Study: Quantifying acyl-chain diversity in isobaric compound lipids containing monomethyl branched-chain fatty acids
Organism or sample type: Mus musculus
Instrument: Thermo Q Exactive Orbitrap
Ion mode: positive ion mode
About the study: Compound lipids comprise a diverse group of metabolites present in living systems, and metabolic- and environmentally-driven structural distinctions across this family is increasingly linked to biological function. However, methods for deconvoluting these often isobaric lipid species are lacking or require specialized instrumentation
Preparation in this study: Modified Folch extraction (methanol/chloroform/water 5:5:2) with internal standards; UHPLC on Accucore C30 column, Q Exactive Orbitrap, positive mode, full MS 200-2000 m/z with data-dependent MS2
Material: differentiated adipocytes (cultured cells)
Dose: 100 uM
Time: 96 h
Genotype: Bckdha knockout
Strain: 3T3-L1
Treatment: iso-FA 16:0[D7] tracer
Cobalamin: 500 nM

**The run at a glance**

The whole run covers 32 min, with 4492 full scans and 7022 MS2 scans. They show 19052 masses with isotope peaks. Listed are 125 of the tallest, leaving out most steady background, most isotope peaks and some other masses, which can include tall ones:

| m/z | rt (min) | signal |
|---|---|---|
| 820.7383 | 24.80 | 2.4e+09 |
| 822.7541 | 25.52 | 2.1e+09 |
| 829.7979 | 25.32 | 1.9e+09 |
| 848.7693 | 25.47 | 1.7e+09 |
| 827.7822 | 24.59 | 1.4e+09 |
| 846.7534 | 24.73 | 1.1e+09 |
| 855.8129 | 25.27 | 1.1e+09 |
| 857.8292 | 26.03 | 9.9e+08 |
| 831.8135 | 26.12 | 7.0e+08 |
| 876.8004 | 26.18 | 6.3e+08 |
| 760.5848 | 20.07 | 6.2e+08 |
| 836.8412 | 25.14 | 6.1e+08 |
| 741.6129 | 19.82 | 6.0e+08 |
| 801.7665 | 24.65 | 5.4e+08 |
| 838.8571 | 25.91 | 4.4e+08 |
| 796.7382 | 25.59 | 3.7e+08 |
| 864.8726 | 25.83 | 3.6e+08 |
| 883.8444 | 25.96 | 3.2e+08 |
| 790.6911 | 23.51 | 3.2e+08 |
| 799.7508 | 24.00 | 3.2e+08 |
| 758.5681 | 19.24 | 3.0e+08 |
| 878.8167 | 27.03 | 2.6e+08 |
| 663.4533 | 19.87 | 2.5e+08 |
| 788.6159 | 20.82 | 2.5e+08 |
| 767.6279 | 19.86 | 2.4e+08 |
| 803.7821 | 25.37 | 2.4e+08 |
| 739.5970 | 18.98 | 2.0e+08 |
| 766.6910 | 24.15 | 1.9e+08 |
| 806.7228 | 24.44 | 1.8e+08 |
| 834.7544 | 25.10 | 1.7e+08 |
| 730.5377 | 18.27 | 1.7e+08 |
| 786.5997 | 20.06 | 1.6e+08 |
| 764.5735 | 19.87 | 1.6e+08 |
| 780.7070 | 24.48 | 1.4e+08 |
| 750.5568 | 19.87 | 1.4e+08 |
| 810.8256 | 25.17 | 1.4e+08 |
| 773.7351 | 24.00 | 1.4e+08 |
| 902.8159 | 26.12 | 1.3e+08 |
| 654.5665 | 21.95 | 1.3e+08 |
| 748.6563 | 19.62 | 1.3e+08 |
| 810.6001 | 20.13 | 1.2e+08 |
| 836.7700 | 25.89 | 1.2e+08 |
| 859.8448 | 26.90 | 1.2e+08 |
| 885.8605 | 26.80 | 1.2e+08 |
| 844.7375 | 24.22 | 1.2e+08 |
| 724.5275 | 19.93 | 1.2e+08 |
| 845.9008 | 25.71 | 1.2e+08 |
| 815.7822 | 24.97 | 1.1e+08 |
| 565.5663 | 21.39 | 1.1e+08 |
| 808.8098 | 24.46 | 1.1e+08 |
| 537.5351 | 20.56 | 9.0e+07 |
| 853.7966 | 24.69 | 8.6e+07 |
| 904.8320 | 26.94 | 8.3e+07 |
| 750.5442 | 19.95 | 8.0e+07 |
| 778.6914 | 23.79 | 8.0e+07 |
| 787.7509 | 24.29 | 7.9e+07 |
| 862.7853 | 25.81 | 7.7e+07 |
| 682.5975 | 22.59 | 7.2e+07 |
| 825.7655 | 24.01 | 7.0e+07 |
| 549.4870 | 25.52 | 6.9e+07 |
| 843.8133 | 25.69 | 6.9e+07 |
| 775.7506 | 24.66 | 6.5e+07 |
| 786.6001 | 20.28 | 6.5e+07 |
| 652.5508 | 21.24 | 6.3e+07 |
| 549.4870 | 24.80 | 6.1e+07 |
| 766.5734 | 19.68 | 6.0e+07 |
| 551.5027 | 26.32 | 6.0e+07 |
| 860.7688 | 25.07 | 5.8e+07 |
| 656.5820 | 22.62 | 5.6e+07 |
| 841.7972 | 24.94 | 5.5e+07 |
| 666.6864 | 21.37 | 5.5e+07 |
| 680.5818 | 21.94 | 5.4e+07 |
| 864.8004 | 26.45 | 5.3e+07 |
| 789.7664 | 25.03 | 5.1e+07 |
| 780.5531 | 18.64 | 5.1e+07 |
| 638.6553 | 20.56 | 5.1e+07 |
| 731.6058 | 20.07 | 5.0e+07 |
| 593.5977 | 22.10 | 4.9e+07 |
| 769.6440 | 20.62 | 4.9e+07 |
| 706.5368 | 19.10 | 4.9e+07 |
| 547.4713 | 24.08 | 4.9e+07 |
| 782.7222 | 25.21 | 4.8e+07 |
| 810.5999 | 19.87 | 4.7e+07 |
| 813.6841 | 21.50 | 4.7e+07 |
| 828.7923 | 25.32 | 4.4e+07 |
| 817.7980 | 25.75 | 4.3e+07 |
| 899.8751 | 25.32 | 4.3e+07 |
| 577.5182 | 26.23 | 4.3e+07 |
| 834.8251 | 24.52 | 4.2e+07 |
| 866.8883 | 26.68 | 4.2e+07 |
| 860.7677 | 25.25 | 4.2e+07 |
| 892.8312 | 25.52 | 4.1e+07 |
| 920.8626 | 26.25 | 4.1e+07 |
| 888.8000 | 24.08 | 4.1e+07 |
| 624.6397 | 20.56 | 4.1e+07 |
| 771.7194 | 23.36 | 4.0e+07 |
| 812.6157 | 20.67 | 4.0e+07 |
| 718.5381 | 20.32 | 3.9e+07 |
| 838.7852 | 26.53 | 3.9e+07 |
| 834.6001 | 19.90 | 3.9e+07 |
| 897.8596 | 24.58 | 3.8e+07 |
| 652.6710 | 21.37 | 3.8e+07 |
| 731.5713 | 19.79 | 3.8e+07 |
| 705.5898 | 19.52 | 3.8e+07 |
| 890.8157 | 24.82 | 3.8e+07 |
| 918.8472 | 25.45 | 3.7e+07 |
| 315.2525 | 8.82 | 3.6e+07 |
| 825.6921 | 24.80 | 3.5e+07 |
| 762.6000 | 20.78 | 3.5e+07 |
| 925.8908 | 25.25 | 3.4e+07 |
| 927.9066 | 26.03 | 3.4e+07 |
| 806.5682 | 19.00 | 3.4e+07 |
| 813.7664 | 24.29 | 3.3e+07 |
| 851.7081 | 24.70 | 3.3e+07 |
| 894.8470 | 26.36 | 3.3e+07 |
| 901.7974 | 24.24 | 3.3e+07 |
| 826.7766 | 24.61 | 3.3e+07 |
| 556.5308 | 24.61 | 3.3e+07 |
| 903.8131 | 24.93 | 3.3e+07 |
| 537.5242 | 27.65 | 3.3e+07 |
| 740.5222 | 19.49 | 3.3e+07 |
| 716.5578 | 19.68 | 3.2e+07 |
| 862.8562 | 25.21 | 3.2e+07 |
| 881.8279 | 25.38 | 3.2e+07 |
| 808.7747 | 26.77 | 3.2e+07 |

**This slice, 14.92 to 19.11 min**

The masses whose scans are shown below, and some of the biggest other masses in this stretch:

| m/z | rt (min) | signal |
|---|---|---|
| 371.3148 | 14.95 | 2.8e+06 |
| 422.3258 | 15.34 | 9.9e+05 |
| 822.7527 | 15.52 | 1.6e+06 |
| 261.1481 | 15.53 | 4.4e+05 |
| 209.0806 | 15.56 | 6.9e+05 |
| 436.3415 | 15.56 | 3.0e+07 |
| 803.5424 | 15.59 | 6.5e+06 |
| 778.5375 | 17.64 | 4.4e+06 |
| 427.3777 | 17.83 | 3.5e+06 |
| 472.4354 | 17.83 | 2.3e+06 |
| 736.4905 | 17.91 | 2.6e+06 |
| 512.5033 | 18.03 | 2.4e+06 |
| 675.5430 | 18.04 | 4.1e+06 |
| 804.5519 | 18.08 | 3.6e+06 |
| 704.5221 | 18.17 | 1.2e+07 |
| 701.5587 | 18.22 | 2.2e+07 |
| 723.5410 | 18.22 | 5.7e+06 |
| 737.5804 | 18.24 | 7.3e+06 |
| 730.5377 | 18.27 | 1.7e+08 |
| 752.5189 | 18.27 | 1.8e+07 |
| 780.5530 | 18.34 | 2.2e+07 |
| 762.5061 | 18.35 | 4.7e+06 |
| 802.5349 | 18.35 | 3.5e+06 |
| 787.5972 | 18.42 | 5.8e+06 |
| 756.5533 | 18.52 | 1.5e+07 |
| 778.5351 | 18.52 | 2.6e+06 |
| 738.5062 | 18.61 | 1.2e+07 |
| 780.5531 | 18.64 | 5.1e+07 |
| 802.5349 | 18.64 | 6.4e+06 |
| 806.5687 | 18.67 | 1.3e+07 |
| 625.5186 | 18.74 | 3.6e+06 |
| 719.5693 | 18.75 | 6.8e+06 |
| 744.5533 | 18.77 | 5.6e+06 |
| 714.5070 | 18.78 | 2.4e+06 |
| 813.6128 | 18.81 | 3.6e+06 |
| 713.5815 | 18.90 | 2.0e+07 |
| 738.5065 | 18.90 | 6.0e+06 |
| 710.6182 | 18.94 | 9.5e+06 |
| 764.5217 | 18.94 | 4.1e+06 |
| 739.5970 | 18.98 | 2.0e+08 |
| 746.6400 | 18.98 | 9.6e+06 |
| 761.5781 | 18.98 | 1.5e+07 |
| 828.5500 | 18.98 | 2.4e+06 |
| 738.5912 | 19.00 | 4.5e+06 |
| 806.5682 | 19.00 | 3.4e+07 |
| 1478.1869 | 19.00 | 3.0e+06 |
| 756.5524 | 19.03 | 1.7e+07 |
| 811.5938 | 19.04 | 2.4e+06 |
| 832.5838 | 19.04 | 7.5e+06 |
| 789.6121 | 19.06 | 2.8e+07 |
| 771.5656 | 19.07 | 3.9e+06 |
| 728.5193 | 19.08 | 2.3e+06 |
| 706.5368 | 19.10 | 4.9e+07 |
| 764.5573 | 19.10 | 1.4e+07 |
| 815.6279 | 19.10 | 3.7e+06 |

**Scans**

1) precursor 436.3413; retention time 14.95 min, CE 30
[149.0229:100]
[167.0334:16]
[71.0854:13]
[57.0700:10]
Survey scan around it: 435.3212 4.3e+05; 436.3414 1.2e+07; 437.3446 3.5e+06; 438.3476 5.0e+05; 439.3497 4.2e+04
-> C26H46NO4+; most likely C26H42O4 as [M+NH4]+. No structure assigned. Class: Benzene and substituted derivatives.
Ranked candidates for C26H42O4 [M+NH4]+:
  Dinonyl phthalate, CCCCCCCCCOC(=O)c1ccccc1C(=O)OCCCCCCCCC (0.11)
  Octyl decyl phthalate, CCCCCCCCCCOC(=O)c1ccccc1C(=O)OCCCCCCCC (0.05)
  1-O-heptyl 2-O-undecyl benzene-1,2-dicarboxylate, CCCCCCCCCCCOC(=O)c1ccccc1C(=O)OCCCCCCC (0.04)
  bis(2-ethylheptyl) benzene-1,2-dicarboxylate, CCCCCC(CC)COC(=O)c1ccccc1C(=O)OCC(CC)CCCCC (0.03)
  not listed (0.77)

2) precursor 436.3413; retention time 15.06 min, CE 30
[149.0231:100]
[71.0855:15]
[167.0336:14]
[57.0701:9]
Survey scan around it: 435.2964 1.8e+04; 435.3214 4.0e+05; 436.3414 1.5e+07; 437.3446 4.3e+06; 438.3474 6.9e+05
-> Assigned ions: 149.0231 C8H5O3+, 71.0855 C5H11+. C26H46NO4+; most likely C26H42O4 as [M+NH4]+. No structure assigned. Class: Benzene and substituted derivatives.
Ranked candidates for C26H42O4 [M+NH4]+:
  Dinonyl phthalate, CCCCCCCCCOC(=O)c1ccccc1C(=O)OCCCCCCCCC (0.11)
  Octyl decyl phthalate, CCCCCCCCCCOC(=O)c1ccccc1C(=O)OCCCCCCCC (0.05)
  1-O-heptyl 2-O-undecyl benzene-1,2-dicarboxylate, CCCCCCCCCCCOC(=O)c1ccccc1C(=O)OCCCCCCC (0.04)
  bis(2-ethylheptyl) benzene-1,2-dicarboxylate, CCCCCC(CC)COC(=O)c1ccccc1C(=O)OCC(CC)CCCCC (0.03)
  not listed (0.77)

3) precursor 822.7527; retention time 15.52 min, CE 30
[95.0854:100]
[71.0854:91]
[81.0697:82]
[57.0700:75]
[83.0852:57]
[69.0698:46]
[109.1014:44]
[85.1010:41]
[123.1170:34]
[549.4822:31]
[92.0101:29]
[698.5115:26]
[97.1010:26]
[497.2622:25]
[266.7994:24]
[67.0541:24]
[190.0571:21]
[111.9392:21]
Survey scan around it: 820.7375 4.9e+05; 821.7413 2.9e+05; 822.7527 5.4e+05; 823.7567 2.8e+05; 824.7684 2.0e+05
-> Peaks explained: 95.0854 C7H11+, 71.0854 C5H11+. Best ion formula, uncertain: C51H100NO6+.

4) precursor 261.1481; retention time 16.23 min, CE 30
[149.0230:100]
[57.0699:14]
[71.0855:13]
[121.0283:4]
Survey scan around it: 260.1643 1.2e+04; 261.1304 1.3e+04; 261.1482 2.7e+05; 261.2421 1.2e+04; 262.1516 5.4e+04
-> Composition C16H21O3+; not identified further. Class: Benzene and substituted derivatives.

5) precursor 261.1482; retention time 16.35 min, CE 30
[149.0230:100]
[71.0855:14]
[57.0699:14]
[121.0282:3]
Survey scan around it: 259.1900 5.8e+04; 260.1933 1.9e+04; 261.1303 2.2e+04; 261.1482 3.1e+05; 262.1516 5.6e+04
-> Fragment formulas: 149.0230 C8H5O3+, 71.0855 C5H11+, 57.0699 C4H9+. Composition C16H21O3+; not identified further. Class: Benzene and substituted derivatives.

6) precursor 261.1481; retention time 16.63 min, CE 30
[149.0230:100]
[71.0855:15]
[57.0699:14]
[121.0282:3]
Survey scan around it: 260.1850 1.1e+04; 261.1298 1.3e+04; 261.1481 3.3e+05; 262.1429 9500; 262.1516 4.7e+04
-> Fragment formulas: 149.0230 C8H5O3+, 71.0855 C5H11+. Composition C16H21O3+; not identified further. Class: Benzene and substituted derivatives.

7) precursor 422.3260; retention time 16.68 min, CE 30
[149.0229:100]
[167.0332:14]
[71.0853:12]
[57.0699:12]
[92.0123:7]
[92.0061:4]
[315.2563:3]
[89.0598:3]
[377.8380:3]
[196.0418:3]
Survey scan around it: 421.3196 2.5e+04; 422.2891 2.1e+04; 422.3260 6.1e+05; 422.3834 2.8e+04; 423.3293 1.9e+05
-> Assigned ions: 167.0332 C8H7O4+, 149.0229 C8H5O3+, 71.0853 C5H11+, 57.0699 C4H9+. C25H44NO4+; most likely C25H40O4 as [M+NH4]+. No structure assigned. Class: Benzene and substituted derivatives.

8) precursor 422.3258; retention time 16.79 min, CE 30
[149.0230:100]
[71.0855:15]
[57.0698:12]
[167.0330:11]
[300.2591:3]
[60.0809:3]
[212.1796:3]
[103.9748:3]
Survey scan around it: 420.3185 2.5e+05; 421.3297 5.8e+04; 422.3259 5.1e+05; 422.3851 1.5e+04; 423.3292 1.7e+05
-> Fragments: 167.0330 C8H7O4+, 149.0230 C8H5O3+, 71.0855 C5H11+, 57.0698 C4H9+. C25H44NO4+; most likely C25H40O4 as [M+NH4]+. No structure assigned. Class: Benzene and substituted derivatives.

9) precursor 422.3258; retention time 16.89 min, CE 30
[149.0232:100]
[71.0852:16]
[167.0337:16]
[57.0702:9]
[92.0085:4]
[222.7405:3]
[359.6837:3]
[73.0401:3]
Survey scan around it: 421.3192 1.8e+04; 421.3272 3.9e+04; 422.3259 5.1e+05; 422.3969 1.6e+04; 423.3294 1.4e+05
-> Assigned ions: 167.0337 C8H7O4+, 149.0232 C8H5O3+, 71.0852 C5H11+. C25H44NO4+; most likely C25H40O4 as [M+NH4]+. No structure assigned. Class: Benzene and substituted derivatives.

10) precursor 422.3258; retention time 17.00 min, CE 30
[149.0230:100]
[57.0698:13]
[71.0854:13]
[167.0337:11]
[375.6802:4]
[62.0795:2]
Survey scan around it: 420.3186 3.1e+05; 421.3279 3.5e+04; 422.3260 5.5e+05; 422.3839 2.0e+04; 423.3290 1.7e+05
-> Fragments: 167.0337 C8H7O4+, 149.0230 C8H5O3+, 71.0854 C5H11+, 57.0698 C4H9+. C25H44NO4+; most likely C25H40O4 as [M+NH4]+. No structure assigned.

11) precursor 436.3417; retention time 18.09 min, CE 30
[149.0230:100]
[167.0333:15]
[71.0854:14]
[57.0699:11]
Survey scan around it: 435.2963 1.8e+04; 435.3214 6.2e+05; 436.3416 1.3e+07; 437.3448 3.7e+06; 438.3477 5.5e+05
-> Peaks explained: 167.0333 C8H7O4+, 149.0230 C8H5O3+. C26H46NO4+; most likely C26H42O4 as [M+NH4]+. No structure assigned. Class: Benzene and substituted derivatives.
Ranked candidates for C26H42O4 [M+NH4]+:
  Dinonyl phthalate, CCCCCCCCCOC(=O)c1ccccc1C(=O)OCCCCCCCCC (0.11)
  Octyl decyl phthalate, CCCCCCCCCCOC(=O)c1ccccc1C(=O)OCCCCCCCC (0.05)
  1-O-heptyl 2-O-undecyl benzene-1,2-dicarboxylate, CCCCCCCCCCCOC(=O)c1ccccc1C(=O)OCCCCCCC (0.04)
  bis(2-ethylheptyl) benzene-1,2-dicarboxylate, CCCCCC(CC)COC(=O)c1ccccc1C(=O)OCC(CC)CCCCC (0.03)
  not listed (0.77)

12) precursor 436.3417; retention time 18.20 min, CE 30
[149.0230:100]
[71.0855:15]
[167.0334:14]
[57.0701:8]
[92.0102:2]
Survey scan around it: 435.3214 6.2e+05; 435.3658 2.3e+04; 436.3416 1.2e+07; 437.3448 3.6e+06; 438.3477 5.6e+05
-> Fragments: 167.0334 C8H7O4+, 149.0230 C8H5O3+, 71.0855 C5H11+, 57.0701 C4H9+. C26H46NO4+; most likely C26H42O4 as [M+NH4]+. No structure assigned. Class: Benzene and substituted derivatives.
Ranked candidates for C26H42O4 [M+NH4]+:
  Dinonyl phthalate, CCCCCCCCCOC(=O)c1ccccc1C(=O)OCCCCCCCCC (0.11)
  Octyl decyl phthalate, CCCCCCCCCCOC(=O)c1ccccc1C(=O)OCCCCCCCC (0.05)
  1-O-heptyl 2-O-undecyl benzene-1,2-dicarboxylate, CCCCCCCCCCCOC(=O)c1ccccc1C(=O)OCCCCCCC (0.04)
  bis(2-ethylheptyl) benzene-1,2-dicarboxylate, CCCCCC(CC)COC(=O)c1ccccc1C(=O)OCC(CC)CCCCC (0.03)
  not listed (0.77)

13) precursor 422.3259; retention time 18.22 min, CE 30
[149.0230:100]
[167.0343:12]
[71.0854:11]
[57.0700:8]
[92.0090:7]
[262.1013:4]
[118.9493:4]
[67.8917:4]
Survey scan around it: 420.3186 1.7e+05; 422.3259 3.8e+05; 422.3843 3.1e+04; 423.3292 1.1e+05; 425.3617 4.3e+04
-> Peaks explained: 167.0343 C8H7O4+, 149.0230 C8H5O3+, 71.0854 C5H11+, 57.0700 C4H9+. C25H44NO4+; most likely C25H40O4 as [M+NH4]+. No structure assigned. Class: Benzene and substituted derivatives.

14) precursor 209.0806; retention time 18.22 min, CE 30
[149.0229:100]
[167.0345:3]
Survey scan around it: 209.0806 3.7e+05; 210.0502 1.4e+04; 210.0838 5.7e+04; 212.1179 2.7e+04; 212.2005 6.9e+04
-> Composition C11H13O4+; not identified further. Class: Benzene and substituted derivatives.

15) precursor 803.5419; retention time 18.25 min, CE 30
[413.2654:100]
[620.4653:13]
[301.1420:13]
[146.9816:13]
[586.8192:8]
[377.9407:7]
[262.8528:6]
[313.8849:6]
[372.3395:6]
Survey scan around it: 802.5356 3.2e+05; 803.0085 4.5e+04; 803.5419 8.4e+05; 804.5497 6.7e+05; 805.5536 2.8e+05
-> Peaks explained: 413.2654 C24H38NaO4+, 301.1420 C18H21O4+. Best ion formula, uncertain: C48H76NaO8+.

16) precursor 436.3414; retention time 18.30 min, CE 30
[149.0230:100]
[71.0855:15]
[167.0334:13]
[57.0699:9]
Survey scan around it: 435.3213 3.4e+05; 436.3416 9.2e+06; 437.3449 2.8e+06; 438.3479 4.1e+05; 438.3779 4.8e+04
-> Fragments: 167.0334 C8H7O4+, 149.0230 C8H5O3+, 71.0855 C5H11+. C26H46NO4+; most likely C26H42O4 as [M+NH4]+. No structure assigned.
Ranked candidates for C26H42O4 [M+NH4]+:
  Dinonyl phthalate, CCCCCCCCCOC(=O)c1ccccc1C(=O)OCCCCCCCCC (0.11)
  Octyl decyl phthalate, CCCCCCCCCCOC(=O)c1ccccc1C(=O)OCCCCCCCC (0.05)
  1-O-heptyl 2-O-undecyl benzene-1,2-dicarboxylate, CCCCCCCCCCCOC(=O)c1ccccc1C(=O)OCCCCCCC (0.04)
  bis(2-ethylheptyl) benzene-1,2-dicarboxylate, CCCCCC(CC)COC(=O)c1ccccc1C(=O)OCC(CC)CCCCC (0.03)
  not listed (0.77)

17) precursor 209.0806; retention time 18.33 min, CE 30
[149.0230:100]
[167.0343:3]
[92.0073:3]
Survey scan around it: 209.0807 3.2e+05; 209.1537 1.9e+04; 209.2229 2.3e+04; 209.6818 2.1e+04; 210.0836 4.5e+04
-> C11H13O4+; most likely C11H12O4 as [M+H]+. No structure assigned.
Ranked candidates for C11H12O4 [M+H]+:
  2-propoxycarbonylbenzoic acid, CCCOC(=O)c1ccccc1C(=O)O (0.27)
  not listed (0.73)

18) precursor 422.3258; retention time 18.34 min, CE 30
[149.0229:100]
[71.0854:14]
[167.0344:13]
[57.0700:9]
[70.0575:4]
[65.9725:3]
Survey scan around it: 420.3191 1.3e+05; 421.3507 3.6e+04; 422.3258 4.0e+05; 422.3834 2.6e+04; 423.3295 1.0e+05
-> Peaks explained: 149.0229 C8H5O3+, 71.0854 C5H11+. C25H44NO4+; most likely C25H40O4 as [M+NH4]+. No structure assigned.

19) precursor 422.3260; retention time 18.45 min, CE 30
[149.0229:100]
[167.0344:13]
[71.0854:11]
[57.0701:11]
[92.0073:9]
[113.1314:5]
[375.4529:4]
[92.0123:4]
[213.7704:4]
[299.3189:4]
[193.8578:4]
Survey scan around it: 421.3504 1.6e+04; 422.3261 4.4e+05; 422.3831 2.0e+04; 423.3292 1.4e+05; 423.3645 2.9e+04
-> Peaks explained: 167.0344 C8H7O4+, 149.0229 C8H5O3+. C25H44NO4+; most likely C25H40O4 as [M+NH4]+. No structure assigned. Class: Benzene and substituted derivatives.

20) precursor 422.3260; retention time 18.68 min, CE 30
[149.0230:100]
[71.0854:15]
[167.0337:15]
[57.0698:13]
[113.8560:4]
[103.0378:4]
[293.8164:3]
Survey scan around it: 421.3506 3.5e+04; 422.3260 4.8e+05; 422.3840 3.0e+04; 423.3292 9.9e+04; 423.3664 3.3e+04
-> Assigned ions: 167.0337 C8H7O4+, 149.0230 C8H5O3+, 71.0854 C5H11+, 57.0698 C4H9+. C25H44NO4+; most likely C25H40O4 as [M+NH4]+. No structure assigned.

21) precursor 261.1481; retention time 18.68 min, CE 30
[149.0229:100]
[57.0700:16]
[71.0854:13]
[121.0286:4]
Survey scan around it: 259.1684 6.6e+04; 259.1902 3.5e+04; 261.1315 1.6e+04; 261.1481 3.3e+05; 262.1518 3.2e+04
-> Peaks explained: 149.0229 C8H5O3+, 57.0700 C4H9+. Composition C16H21O3+; not identified further. Class: Benzene and substituted derivatives.

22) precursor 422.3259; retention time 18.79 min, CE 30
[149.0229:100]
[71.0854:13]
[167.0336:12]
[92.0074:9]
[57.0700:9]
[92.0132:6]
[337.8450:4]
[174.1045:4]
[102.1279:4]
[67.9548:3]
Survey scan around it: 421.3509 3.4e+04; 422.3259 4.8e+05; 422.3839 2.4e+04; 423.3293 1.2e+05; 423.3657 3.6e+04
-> Fragment formulas: 167.0336 C8H7O4+, 149.0229 C8H5O3+, 71.0854 C5H11+, 57.0700 C4H9+. C25H44NO4+; most likely C25H40O4 as [M+NH4]+. No structure assigned.

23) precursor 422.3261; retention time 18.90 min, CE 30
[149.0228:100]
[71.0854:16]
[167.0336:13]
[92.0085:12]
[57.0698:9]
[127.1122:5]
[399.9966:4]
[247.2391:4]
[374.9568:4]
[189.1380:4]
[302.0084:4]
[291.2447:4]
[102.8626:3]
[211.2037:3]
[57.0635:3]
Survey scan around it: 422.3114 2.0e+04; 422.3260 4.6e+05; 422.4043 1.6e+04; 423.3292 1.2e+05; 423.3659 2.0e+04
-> Assigned ions: 167.0336 C8H7O4+, 149.0228 C8H5O3+, 71.0854 C5H11+, 57.0698 C4H9+. C25H44NO4+; most likely C25H40O4 as [M+NH4]+. No structure assigned. Class: Benzene and substituted derivatives.

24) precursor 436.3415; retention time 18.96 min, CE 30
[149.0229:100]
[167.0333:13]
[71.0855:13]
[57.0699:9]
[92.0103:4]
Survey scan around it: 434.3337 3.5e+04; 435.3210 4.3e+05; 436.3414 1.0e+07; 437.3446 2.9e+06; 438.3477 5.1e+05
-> Peaks explained: 167.0333 C8H7O4+, 149.0229 C8H5O3+, 71.0855 C5H11+. C26H46NO4+; most likely C26H42O4 as [M+NH4]+. No structure assigned. Class: Benzene and substituted derivatives.
Ranked candidates for C26H42O4 [M+NH4]+:
  Dinonyl phthalate, CCCCCCCCCOC(=O)c1ccccc1C(=O)OCCCCCCCCC (0.11)
  Octyl decyl phthalate, CCCCCCCCCCOC(=O)c1ccccc1C(=O)OCCCCCCCC (0.05)
  1-O-heptyl 2-O-undecyl benzene-1,2-dicarboxylate, CCCCCCCCCCCOC(=O)c1ccccc1C(=O)OCCCCCCC (0.04)
  bis(2-ethylheptyl) benzene-1,2-dicarboxylate, CCCCCC(CC)COC(=O)c1ccccc1C(=O)OCC(CC)CCCCC (0.03)
  not listed (0.77)

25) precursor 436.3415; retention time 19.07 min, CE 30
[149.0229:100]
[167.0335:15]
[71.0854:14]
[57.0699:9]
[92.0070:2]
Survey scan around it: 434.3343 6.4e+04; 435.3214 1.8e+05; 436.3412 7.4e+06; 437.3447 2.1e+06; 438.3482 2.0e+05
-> Peaks explained: 167.0335 C8H7O4+, 149.0229 C8H5O3+. C26H46NO4+; most likely C26H42O4 as [M+NH4]+. No structure assigned. Class: Benzene and substituted derivatives.
Ranked candidates for C26H42O4 [M+NH4]+:
  Dinonyl phthalate, CCCCCCCCCOC(=O)c1ccccc1C(=O)OCCCCCCCCC (0.11)
  Octyl decyl phthalate, CCCCCCCCCCOC(=O)c1ccccc1C(=O)OCCCCCCCC (0.05)
  1-O-heptyl 2-O-undecyl benzene-1,2-dicarboxylate, CCCCCCCCCCCOC(=O)c1ccccc1C(=O)OCCCCCCC (0.04)
  bis(2-ethylheptyl) benzene-1,2-dicarboxylate, CCCCCC(CC)COC(=O)c1ccccc1C(=O)OCC(CC)CCCCC (0.03)
  not listed (0.77)

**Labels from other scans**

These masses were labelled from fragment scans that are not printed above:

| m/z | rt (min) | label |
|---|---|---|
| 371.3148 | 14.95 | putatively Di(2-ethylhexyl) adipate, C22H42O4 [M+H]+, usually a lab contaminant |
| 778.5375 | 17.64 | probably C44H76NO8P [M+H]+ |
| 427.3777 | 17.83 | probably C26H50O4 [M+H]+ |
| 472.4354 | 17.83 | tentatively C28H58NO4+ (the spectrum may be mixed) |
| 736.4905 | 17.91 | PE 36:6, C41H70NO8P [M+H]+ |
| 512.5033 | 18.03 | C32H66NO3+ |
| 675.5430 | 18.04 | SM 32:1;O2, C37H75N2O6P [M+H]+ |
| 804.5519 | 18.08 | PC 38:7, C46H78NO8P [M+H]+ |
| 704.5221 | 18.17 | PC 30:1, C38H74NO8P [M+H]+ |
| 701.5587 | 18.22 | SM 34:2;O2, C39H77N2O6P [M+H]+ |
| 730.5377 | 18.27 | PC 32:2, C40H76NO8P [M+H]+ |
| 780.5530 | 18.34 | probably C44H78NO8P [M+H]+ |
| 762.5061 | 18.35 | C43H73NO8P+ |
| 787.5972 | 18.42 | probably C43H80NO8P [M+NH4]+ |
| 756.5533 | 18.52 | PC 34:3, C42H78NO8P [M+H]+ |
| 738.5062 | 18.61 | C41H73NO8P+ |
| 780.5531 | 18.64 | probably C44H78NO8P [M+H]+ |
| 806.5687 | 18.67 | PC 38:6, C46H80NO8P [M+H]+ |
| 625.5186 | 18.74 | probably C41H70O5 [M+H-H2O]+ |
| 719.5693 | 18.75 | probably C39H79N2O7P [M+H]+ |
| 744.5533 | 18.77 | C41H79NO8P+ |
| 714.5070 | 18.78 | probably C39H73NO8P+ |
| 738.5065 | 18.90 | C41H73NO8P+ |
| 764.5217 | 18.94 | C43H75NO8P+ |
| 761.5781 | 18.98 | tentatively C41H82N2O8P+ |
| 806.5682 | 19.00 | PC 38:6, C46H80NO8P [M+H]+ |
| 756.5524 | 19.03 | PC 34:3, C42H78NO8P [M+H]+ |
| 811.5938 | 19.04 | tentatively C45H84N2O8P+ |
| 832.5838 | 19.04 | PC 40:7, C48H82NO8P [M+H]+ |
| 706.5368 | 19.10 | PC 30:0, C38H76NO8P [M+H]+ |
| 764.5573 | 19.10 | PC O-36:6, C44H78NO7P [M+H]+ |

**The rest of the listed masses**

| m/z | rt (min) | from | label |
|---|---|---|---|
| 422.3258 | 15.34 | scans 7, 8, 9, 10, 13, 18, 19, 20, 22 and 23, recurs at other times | probably C25H40O4 [M+NH4]+ (perhaps background, or a peak's tail) |
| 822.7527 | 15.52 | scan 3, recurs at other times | tentatively C51H100NO6+ (perhaps background, or a peak's tail) |
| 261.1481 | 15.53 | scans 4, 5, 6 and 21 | C16H21O3+ |
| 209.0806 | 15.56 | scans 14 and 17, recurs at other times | probably C11H12O4 [M+H]+ (perhaps background, or a peak's tail) |
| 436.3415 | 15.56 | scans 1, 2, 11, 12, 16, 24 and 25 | probably C26H42O4 [M+NH4]+ |
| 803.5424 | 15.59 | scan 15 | tentatively C48H76NaO8+ |
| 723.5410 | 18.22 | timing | probably [M+Na]+ of the molecule that gives 701.5587 (SM 34:2;O2) |
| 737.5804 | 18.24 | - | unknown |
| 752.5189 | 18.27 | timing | probably [M+Na]+ of the molecule that gives 730.5377 (PC 32:2) |
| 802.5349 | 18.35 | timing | probably [M+Na]+ of the molecule that gives 780.5530 (C44H78NO8P) |
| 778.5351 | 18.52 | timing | probably [M+Na]+ of the molecule that gives 756.5533 (PC 34:3) |
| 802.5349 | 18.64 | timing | probably [M+Na]+ of the molecule that gives 780.5531 (C44H78NO8P) |
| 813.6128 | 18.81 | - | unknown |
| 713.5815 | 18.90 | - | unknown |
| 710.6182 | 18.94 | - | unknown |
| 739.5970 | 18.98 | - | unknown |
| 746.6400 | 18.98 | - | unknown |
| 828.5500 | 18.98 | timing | probably [M+Na]+ of the molecule that gives 806.5682 (PC 38:6) |
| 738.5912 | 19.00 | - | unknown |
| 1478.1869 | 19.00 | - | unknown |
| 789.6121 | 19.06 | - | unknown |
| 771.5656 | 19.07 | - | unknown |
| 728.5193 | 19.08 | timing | probably [M+Na]+ of the molecule that gives 706.5368 (PC 30:0) |
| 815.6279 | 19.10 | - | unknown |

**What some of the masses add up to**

- At 18.22 min, 2 masses probably come from one molecule, SM 34:2;O2 (C39H77N2O6P): 701.5587 [M+H]+ and 723.5410 [M+Na]+.
- At 18.27 min, 2 masses probably come from one molecule, PC 32:2 (C40H76NO8P): 730.5377 [M+H]+ and 752.5189 [M+Na]+.
- At 18.34 min, 2 masses probably come from one molecule, C44H78NO8P: 780.5530 [M+H]+ and 802.5349 [M+Na]+.
- At 18.52 min, 2 masses probably come from one molecule, PC 34:3 (C42H78NO8P): 756.5533 [M+H]+ and 778.5351 [M+Na]+.
- At 18.64 min, 2 masses probably come from one molecule, C44H78NO8P: 780.5531 [M+H]+ and 802.5349 [M+Na]+.
- At 19.00 min, 2 masses probably come from one molecule, PC 38:6 (C46H80NO8P): 806.5682 [M+H]+ and 828.5500 [M+Na]+.
- At 19.10 min, 2 masses probably come from one molecule, PC 30:0 (C38H76NO8P): 706.5368 [M+H]+ and 728.5193 [M+Na]+.